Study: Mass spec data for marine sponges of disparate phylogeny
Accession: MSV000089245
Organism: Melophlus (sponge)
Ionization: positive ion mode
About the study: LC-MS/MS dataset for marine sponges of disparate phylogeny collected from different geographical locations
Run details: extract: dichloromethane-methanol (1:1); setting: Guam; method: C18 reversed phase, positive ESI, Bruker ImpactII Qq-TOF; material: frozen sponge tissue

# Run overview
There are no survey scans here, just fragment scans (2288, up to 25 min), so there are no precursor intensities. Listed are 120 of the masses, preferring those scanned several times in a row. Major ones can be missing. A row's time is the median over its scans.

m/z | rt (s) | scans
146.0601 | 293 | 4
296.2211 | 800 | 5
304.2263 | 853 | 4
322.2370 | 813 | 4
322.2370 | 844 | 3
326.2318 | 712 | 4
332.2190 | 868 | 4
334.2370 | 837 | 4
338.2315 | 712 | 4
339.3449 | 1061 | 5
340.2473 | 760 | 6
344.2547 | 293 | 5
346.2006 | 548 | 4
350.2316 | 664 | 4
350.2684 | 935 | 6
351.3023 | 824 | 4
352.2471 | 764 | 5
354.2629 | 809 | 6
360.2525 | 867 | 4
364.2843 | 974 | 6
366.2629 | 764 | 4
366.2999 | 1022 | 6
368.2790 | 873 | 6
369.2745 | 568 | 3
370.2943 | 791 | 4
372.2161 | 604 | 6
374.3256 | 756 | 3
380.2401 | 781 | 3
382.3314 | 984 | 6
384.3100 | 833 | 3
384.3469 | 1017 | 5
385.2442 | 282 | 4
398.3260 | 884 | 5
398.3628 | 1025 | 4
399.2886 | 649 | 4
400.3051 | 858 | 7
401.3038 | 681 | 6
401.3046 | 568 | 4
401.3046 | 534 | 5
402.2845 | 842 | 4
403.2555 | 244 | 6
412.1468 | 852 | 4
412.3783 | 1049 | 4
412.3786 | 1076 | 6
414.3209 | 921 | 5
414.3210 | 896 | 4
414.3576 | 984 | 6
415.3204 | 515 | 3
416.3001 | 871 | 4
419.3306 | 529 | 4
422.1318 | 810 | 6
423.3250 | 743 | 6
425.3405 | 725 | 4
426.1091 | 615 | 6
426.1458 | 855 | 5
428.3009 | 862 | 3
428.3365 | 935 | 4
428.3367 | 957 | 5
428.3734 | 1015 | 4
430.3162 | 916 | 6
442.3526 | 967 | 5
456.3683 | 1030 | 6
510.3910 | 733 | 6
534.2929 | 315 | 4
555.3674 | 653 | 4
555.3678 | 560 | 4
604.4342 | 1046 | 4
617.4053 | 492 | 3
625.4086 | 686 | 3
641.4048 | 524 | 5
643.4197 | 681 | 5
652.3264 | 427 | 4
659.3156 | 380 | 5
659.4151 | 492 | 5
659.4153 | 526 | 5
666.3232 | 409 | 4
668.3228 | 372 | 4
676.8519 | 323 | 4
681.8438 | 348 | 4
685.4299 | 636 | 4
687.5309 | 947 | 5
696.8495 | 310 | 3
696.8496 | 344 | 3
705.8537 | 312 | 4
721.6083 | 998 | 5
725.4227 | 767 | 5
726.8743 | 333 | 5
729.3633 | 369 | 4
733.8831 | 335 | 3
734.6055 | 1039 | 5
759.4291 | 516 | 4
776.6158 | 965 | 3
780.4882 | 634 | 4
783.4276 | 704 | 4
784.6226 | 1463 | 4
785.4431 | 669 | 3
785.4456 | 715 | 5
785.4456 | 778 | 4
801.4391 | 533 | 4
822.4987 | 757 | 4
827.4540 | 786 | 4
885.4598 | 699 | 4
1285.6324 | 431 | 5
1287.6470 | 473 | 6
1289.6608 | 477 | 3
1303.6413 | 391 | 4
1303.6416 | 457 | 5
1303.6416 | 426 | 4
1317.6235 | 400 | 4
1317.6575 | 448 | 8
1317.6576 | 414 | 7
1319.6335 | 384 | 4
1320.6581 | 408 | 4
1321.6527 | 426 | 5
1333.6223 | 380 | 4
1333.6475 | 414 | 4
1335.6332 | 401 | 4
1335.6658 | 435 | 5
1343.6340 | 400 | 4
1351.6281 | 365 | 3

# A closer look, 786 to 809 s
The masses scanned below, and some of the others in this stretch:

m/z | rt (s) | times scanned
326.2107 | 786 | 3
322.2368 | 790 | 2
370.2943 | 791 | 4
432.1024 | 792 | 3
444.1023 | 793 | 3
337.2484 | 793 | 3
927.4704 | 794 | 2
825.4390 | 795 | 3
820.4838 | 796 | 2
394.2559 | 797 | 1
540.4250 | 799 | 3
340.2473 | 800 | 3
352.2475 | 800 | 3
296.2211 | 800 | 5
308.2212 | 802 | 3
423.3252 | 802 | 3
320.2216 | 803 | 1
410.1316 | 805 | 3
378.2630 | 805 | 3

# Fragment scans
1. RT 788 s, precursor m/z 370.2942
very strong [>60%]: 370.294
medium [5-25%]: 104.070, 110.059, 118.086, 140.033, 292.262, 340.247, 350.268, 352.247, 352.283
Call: Composition C21H40NO4+; not identified further. Estimated probability 0.99.
Peaks:
m/z 370.294 C21H40NO4+ precursor
m/z 352.283 C21H38NO3+
m/z 340.247 C19H34NO4+
m/z 292.262 C19H34NO+
m/z 140.033 C6H6NO3+
m/z 118.086 C5H12NO2+
m/z 110.059 C6H8NO+
m/z 104.070 C4H10NO2+

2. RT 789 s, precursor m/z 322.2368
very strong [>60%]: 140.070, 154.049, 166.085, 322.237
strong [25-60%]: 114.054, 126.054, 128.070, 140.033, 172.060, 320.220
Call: Composition C19H32NO3+; not identified further. Estimated probability 1.00.
Peaks:
m/z 322.237 C19H32NO3+ precursor
m/z 166.085 C9H12NO2+
m/z 154.049 C7H8NO3+
m/z 140.070 C7H10NO2+
m/z 140.033 C6H6NO3+
m/z 128.070 C6H10NO2+
m/z 114.054 C5H8NO2+

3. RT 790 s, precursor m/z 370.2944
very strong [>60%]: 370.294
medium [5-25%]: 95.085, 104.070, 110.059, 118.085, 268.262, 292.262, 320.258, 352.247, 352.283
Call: Composition C21H40NO4+; not identified further. Estimated probability 0.99.
Peaks:
m/z 370.294 C21H40NO4+ precursor
m/z 352.283 C21H38NO3+
m/z 320.258 C20H34NO2+
m/z 292.262 C19H34NO+
m/z 268.262 C17H34NO+
m/z 118.085 C5H12NO2+
m/z 110.059 C6H8NO+
m/z 104.070 C4H10NO2+
m/z 95.085 C7H11+

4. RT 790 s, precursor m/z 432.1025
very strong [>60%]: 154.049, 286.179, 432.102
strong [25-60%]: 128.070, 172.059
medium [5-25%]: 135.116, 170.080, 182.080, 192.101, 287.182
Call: By mass alone: 135.116 C10H15+.

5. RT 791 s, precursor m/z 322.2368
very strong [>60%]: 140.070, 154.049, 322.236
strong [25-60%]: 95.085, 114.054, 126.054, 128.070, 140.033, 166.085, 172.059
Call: Composition C19H32NO3+; not identified further. Estimated probability 1.00.
Peaks:
m/z 322.236 C19H32NO3+ precursor
m/z 166.085 C9H12NO2+
m/z 154.049 C7H8NO3+
m/z 140.070 C7H10NO2+
m/z 140.033 C6H6NO3+
m/z 128.070 C6H10NO2+
m/z 126.054 C6H8NO2+
m/z 114.054 C5H8NO2+
m/z 95.085 C7H11+

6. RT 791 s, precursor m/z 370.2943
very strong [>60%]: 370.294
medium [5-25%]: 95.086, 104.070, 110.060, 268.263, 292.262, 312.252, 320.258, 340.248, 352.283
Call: Composition C21H40NO4+; not identified further. Estimated probability 1.00.
Peaks:
m/z 370.294 C21H40NO4+ precursor
m/z 352.283 C21H38NO3+
m/z 340.248 C19H34NO4+
m/z 320.258 C20H34NO2+
m/z 312.252 C18H34NO3+
m/z 292.262 C19H34NO+
m/z 268.263 C17H34NO+
m/z 110.060 C6H8NO+
m/z 104.070 C4H10NO2+
m/z 95.086 C7H11+

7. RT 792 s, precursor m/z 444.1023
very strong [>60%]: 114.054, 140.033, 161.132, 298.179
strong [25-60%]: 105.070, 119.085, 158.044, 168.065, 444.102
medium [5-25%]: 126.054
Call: By mass alone: 161.132 C12H17+, 140.033 C6H6NO3+, 119.085 C9H11+, 114.054 C5H8NO2+, 105.070 C8H9+.

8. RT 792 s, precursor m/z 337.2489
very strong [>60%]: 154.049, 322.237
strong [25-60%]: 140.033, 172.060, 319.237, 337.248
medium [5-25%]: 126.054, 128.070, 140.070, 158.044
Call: Tentative composition C19H33N2O3+.

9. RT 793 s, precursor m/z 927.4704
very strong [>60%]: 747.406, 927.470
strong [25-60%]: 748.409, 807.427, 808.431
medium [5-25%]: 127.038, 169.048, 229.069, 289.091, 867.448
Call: Ion C48H72NaO16+, likely [M+Na]+ of C48H72O16; structure open. Estimated probability 0.98.
Peaks:
m/z 927.470 C48H72NaO16+ precursor
m/z 867.448 C46H68NaO14+
m/z 747.406 C42H60NaO10+
m/z 127.038 C6H7O3+

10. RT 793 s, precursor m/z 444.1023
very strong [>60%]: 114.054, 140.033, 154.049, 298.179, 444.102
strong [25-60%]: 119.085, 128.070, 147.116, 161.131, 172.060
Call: By mass alone: 161.131 C12H17+, 147.116 C11H15+, 140.033 C6H6NO3+, 119.085 C9H11+, 114.054 C5H8NO2+.

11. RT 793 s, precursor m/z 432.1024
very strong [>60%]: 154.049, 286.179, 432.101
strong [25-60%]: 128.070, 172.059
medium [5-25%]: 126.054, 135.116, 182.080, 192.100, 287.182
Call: No confident match or formula.

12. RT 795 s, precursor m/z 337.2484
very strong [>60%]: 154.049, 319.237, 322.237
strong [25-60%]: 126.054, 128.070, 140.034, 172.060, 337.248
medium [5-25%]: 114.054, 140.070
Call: Tentative composition C19H33N2O3+. Estimated probability 0.65.
Peaks:
m/z 337.248 C19H33N2O3+ precursor
m/z 319.237 C19H31N2O2+
m/z 154.049 C7H8NO3+
m/z 140.070 C7H10NO2+
m/z 140.034 C6H6NO3+
m/z 128.070 C6H10NO2+
m/z 126.054 C6H8NO2+
m/z 114.054 C5H8NO2+

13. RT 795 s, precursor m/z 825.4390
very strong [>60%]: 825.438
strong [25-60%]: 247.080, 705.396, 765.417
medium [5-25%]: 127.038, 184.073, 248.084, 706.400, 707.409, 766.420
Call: Ion C44H66NaO13+, likely [M+Na]+ of C44H66O13; structure open. Estimated probability 0.80.
Peaks:
m/z 825.438 C44H66NaO13+ precursor
m/z 765.417 C42H62NaO11+
m/z 707.409 C40H60NaO9+
m/z 247.080 C10H15O7+
m/z 127.038 C6H7O3+

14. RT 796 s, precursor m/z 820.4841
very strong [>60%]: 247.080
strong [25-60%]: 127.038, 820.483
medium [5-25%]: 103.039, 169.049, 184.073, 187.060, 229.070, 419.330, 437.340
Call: Appears at about the same time as scan 13, and together they fit one molecule, C44H66O13, as [M+Na]+ there and [M+NH4]+ here. So this ion is probably C44H70NO13+.
Peaks:
m/z 820.483 C44H70NO13+ precursor
m/z 437.340 C30H45O2+
m/z 419.330 C30H43O+
m/z 247.080 C10H15O7+
m/z 229.070 C10H13O6+
m/z 187.060 C8H11O5+
m/z 169.049 C8H9O4+
m/z 127.038 C6H7O3+
m/z 103.039 C4H7O3+

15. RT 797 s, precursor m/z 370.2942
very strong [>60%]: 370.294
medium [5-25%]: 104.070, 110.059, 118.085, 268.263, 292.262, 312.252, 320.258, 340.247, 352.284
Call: Composition C21H40NO4+; not identified further. Estimated probability 1.00.
Peaks:
m/z 370.294 C21H40NO4+ precursor
m/z 352.284 C21H38NO3+
m/z 340.247 C19H34NO4+
m/z 320.258 C20H34NO2+
m/z 312.252 C18H34NO3+
m/z 292.262 C19H34NO+
m/z 268.263 C17H34NO+
m/z 118.085 C5H12NO2+
m/z 110.059 C6H8NO+
m/z 104.070 C4H10NO2+

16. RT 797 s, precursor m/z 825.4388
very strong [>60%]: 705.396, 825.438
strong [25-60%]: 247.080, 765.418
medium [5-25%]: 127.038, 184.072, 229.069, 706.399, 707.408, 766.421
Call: Ion C44H66NaO13+, likely [M+Na]+ of C44H66O13; structure open. Estimated probability 0.80.
Peaks:
m/z 825.438 C44H66NaO13+ precursor
m/z 765.418 C42H62NaO11+
m/z 247.080 C10H15O7+
m/z 127.038 C6H7O3+

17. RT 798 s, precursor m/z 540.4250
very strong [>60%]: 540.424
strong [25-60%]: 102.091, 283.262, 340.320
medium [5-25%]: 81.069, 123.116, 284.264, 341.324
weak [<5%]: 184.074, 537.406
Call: Ion C31H58NO6+, likely [M+H]+ of C31H57NO6; structure open. Estimated probability 0.80. Likely class: Fatty Acyls.
Candidates for C31H57NO6 [M+H]+, with the chance of each:
CCCCCCCCCCCCCCCC(=O)OCCN1C(C)(C)CC(OC(=O)CCC(=O)O)CC1(C)C (in silico), p=0.23
something else, p=0.77
Peaks:
m/z 540.424 C31H58NO6+ precursor
m/z 340.320 C21H42NO2+
m/z 283.262 C18H35O2+
m/z 123.116 C9H15+
m/z 102.091 C5H12NO+
m/z 81.069 C6H9+

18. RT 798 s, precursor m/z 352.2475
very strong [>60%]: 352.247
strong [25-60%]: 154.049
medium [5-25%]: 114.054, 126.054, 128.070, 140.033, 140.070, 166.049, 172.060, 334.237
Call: Ion C20H34NO4+, likely [M+H]+ of C20H33NO4; structure open. Estimated probability 0.92.
Peaks:
m/z 352.247 C20H34NO4+ precursor
m/z 334.237 C20H32NO3+
m/z 172.060 C7H10NO4+
m/z 166.049 C8H8NO3+
m/z 154.049 C7H8NO3+
m/z 140.070 C7H10NO2+
m/z 128.070 C6H10NO2+
m/z 126.054 C6H8NO2+
m/z 114.054 C5H8NO2+

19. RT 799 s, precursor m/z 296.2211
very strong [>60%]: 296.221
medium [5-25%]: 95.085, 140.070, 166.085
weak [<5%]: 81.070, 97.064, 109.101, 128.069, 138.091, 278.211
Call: Ion C17H30NO3+, likely [M+H]+ of C17H29NO3; structure open. Estimated probability 0.94.
Candidates for C17H29NO3 [M+H]+, with the chance of each:
CCCCCCCCCCC(=O)c1c(O)c(C)n(C)c1O (in silico), p=0.16
something else, p=0.84
Peaks:
m/z 296.221 C17H30NO3+ precursor
m/z 278.211 C17H28NO2+
m/z 140.070 C7H10NO2+
m/z 138.091 C8H12NO+
m/z 109.101 C8H13+
m/z 97.064 C6H9O+
m/z 95.085 C7H11+
m/z 81.070 C6H9+

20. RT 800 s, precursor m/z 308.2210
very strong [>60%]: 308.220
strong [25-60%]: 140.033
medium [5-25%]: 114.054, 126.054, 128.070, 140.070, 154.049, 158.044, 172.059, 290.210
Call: Tentative composition C18H30NO3+. This spectrum alone may not be enough to confirm it.

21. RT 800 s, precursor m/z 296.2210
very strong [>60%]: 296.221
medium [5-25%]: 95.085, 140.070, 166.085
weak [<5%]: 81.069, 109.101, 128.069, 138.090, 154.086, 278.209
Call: Ion C17H30NO3+, likely [M+H]+ of C17H29NO3; structure open.

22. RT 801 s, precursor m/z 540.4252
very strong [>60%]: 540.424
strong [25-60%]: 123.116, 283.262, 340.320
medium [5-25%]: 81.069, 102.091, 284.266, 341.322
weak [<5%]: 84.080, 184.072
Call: Ion C31H58NO6+, likely [M+H]+ of C31H57NO6; structure open. Estimated probability 0.80. Likely class: Fatty Acyls.
Candidates for C31H57NO6 [M+H]+, with the chance of each:
CCCCCCCCCCCCCCCC(=O)OCCN1C(C)(C)CC(OC(=O)CCC(=O)O)CC1(C)C (in silico), p=0.23
something else, p=0.77
Peaks:
m/z 540.424 C31H58NO6+ precursor
m/z 340.320 C21H42NO2+
m/z 283.262 C18H35O2+
m/z 123.116 C9H15+
m/z 102.091 C5H12NO+
m/z 84.080 C5H10N+
m/z 81.069 C6H9+

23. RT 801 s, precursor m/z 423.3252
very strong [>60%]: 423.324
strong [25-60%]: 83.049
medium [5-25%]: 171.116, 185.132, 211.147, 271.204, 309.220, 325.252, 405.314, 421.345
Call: Tentative composition C29H43O2+. Estimated probability 0.79.
Peaks:
m/z 423.324 C29H43O2+ precursor
m/z 405.314 C29H41O+
m/z 325.252 C23H33O+
m/z 309.220 C22H29O+
m/z 271.204 C19H27O+
m/z 185.132 C14H17+
m/z 171.116 C13H15+
m/z 83.049 C5H7O+

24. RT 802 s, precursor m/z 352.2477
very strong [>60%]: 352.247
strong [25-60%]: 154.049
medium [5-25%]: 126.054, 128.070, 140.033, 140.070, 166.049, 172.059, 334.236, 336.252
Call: Ion C20H34NO4+, likely [M+H]+ of C20H33NO4; structure open. Estimated probability 0.92.
Peaks:
m/z 352.247 C20H34NO4+ precursor
m/z 334.236 C20H32NO3+
m/z 166.049 C8H8NO3+
m/z 140.070 C7H10NO2+
m/z 140.033 C6H6NO3+
m/z 128.070 C6H10NO2+
m/z 126.054 C6H8NO2+

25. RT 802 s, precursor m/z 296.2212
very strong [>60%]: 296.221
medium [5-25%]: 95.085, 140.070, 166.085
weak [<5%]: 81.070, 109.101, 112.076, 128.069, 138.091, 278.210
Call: Ion C17H30NO3+, likely [M+H]+ of C17H29NO3; structure open. Estimated probability 0.93.
Candidates for C17H29NO3 [M+H]+, with the chance of each:
CCCCCCCCCCC(=O)c1c(O)c(C)n(C)c1O (in silico), p=0.16
something else, p=0.84
Peaks:
m/z 296.221 C17H30NO3+ precursor
m/z 278.210 C17H28NO2+
m/z 140.070 C7H10NO2+
m/z 138.091 C8H12NO+
m/z 112.076 C6H10NO+
m/z 109.101 C8H13+
m/z 95.085 C7H11+
m/z 81.070 C6H9+

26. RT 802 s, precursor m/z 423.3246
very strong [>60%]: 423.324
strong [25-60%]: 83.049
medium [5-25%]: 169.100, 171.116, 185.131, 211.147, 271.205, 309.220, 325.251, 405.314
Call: Tentative composition C29H43O2+. Estimated probability 0.79.
Peaks:
m/z 423.324 C29H43O2+ precursor
m/z 405.314 C29H41O+
m/z 325.251 C23H33O+
m/z 309.220 C22H29O+
m/z 271.205 C19H27O+
m/z 211.147 C16H19+
m/z 171.116 C13H15+
m/z 169.100 C13H13+
m/z 83.049 C5H7O+

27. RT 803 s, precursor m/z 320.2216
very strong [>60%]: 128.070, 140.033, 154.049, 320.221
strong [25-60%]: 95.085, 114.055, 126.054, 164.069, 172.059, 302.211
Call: Losses from the precursor: H2O to 302.211. By mass alone: 114.055 C5H8NO2+, 95.085 C7H11+.

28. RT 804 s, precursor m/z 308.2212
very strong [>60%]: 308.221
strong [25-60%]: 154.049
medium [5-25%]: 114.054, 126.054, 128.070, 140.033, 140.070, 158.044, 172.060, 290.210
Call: Composition C18H30NO3+; not identified further. Estimated probability 1.00.
Peaks:
m/z 308.221 C18H30NO3+ precursor
m/z 290.210 C18H28NO2+
m/z 154.049 C7H8NO3+
m/z 140.070 C7H10NO2+
m/z 140.033 C6H6NO3+
m/z 128.070 C6H10NO2+
m/z 126.054 C6H8NO2+
m/z 114.054 C5H8NO2+

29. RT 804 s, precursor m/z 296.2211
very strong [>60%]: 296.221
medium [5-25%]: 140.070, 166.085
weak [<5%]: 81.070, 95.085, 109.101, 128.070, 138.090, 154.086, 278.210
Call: Ion C17H30NO3+, likely [M+H]+ of C17H29NO3; structure open.

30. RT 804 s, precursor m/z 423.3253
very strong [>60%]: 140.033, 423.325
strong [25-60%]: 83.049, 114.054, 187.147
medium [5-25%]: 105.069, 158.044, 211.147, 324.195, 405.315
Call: Tentative composition C29H43O2+. Estimated probability 0.79.
Peaks:
m/z 423.325 C29H43O2+ precursor
m/z 405.315 C29H41O+
m/z 211.147 C16H19+
m/z 187.147 C14H19+
m/z 105.069 C8H9+
m/z 83.049 C5H7O+

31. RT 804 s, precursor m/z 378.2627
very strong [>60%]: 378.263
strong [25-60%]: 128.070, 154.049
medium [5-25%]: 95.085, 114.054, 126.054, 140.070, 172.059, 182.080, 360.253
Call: Ion C22H36NO4+, likely [M+H]+ of C22H35NO4; structure open. Estimated probability 0.86.
Peaks:
m/z 378.263 C22H36NO4+ precursor
m/z 360.253 C22H34NO3+
m/z 182.080 C9H12NO3+
m/z 172.059 C7H10NO4+
m/z 154.049 C7H8NO3+
m/z 140.070 C7H10NO2+
m/z 114.054 C5H8NO2+
m/z 95.085 C7H11+

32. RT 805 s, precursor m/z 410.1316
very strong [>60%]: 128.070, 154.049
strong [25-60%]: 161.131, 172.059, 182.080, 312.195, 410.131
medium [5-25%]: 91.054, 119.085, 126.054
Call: By mass alone: 119.085 C9H11+, 91.054 C7H7+.

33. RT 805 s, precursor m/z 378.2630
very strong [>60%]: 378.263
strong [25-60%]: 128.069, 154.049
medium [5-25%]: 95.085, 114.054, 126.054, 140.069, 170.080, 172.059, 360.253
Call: Ion C22H36NO4+, likely [M+H]+ of C22H35NO4; structure open.

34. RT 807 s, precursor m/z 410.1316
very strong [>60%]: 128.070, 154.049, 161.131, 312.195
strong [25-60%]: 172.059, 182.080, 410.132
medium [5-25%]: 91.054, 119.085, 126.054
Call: Tentative formulas, best first: C20H29BrNO3+, score 0.14. By mass alone: 161.131 C12H17+, 119.085 C9H11+, 91.054 C7H7+.

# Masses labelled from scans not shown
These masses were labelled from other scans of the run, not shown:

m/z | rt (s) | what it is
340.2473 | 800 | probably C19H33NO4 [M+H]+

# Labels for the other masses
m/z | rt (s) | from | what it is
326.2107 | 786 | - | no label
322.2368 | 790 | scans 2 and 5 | C19H32NO3+
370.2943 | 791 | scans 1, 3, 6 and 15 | C21H40NO4+
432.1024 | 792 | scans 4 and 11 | no label
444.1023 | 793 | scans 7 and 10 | no label
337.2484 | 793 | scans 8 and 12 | tentatively C19H33N2O3+
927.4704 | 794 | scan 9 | probably C48H72O16 [M+Na]+
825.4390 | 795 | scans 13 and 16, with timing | probably [M+Na]+ of the molecule that gives 820.4838 (C44H66O13)
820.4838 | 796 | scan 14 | probably C44H66O13 [M+NH4]+
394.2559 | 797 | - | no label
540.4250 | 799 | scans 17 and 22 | probably C31H57NO6 [M+H]+
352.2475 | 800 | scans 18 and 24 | probably C20H33NO4 [M+H]+
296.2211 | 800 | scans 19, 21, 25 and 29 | probably C17H29NO3 [M+H]+
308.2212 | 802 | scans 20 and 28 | tentatively C18H30NO3+
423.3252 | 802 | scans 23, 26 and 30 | tentatively C29H43O2+
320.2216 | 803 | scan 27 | no label
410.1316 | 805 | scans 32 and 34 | no label
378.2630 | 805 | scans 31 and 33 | probably C22H35NO4 [M+H]+

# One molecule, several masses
- At 796 s, 2 masses probably come from one molecule, C44H66O13: 820.4838 [M+NH4]+ and 825.4390 [M+Na]+.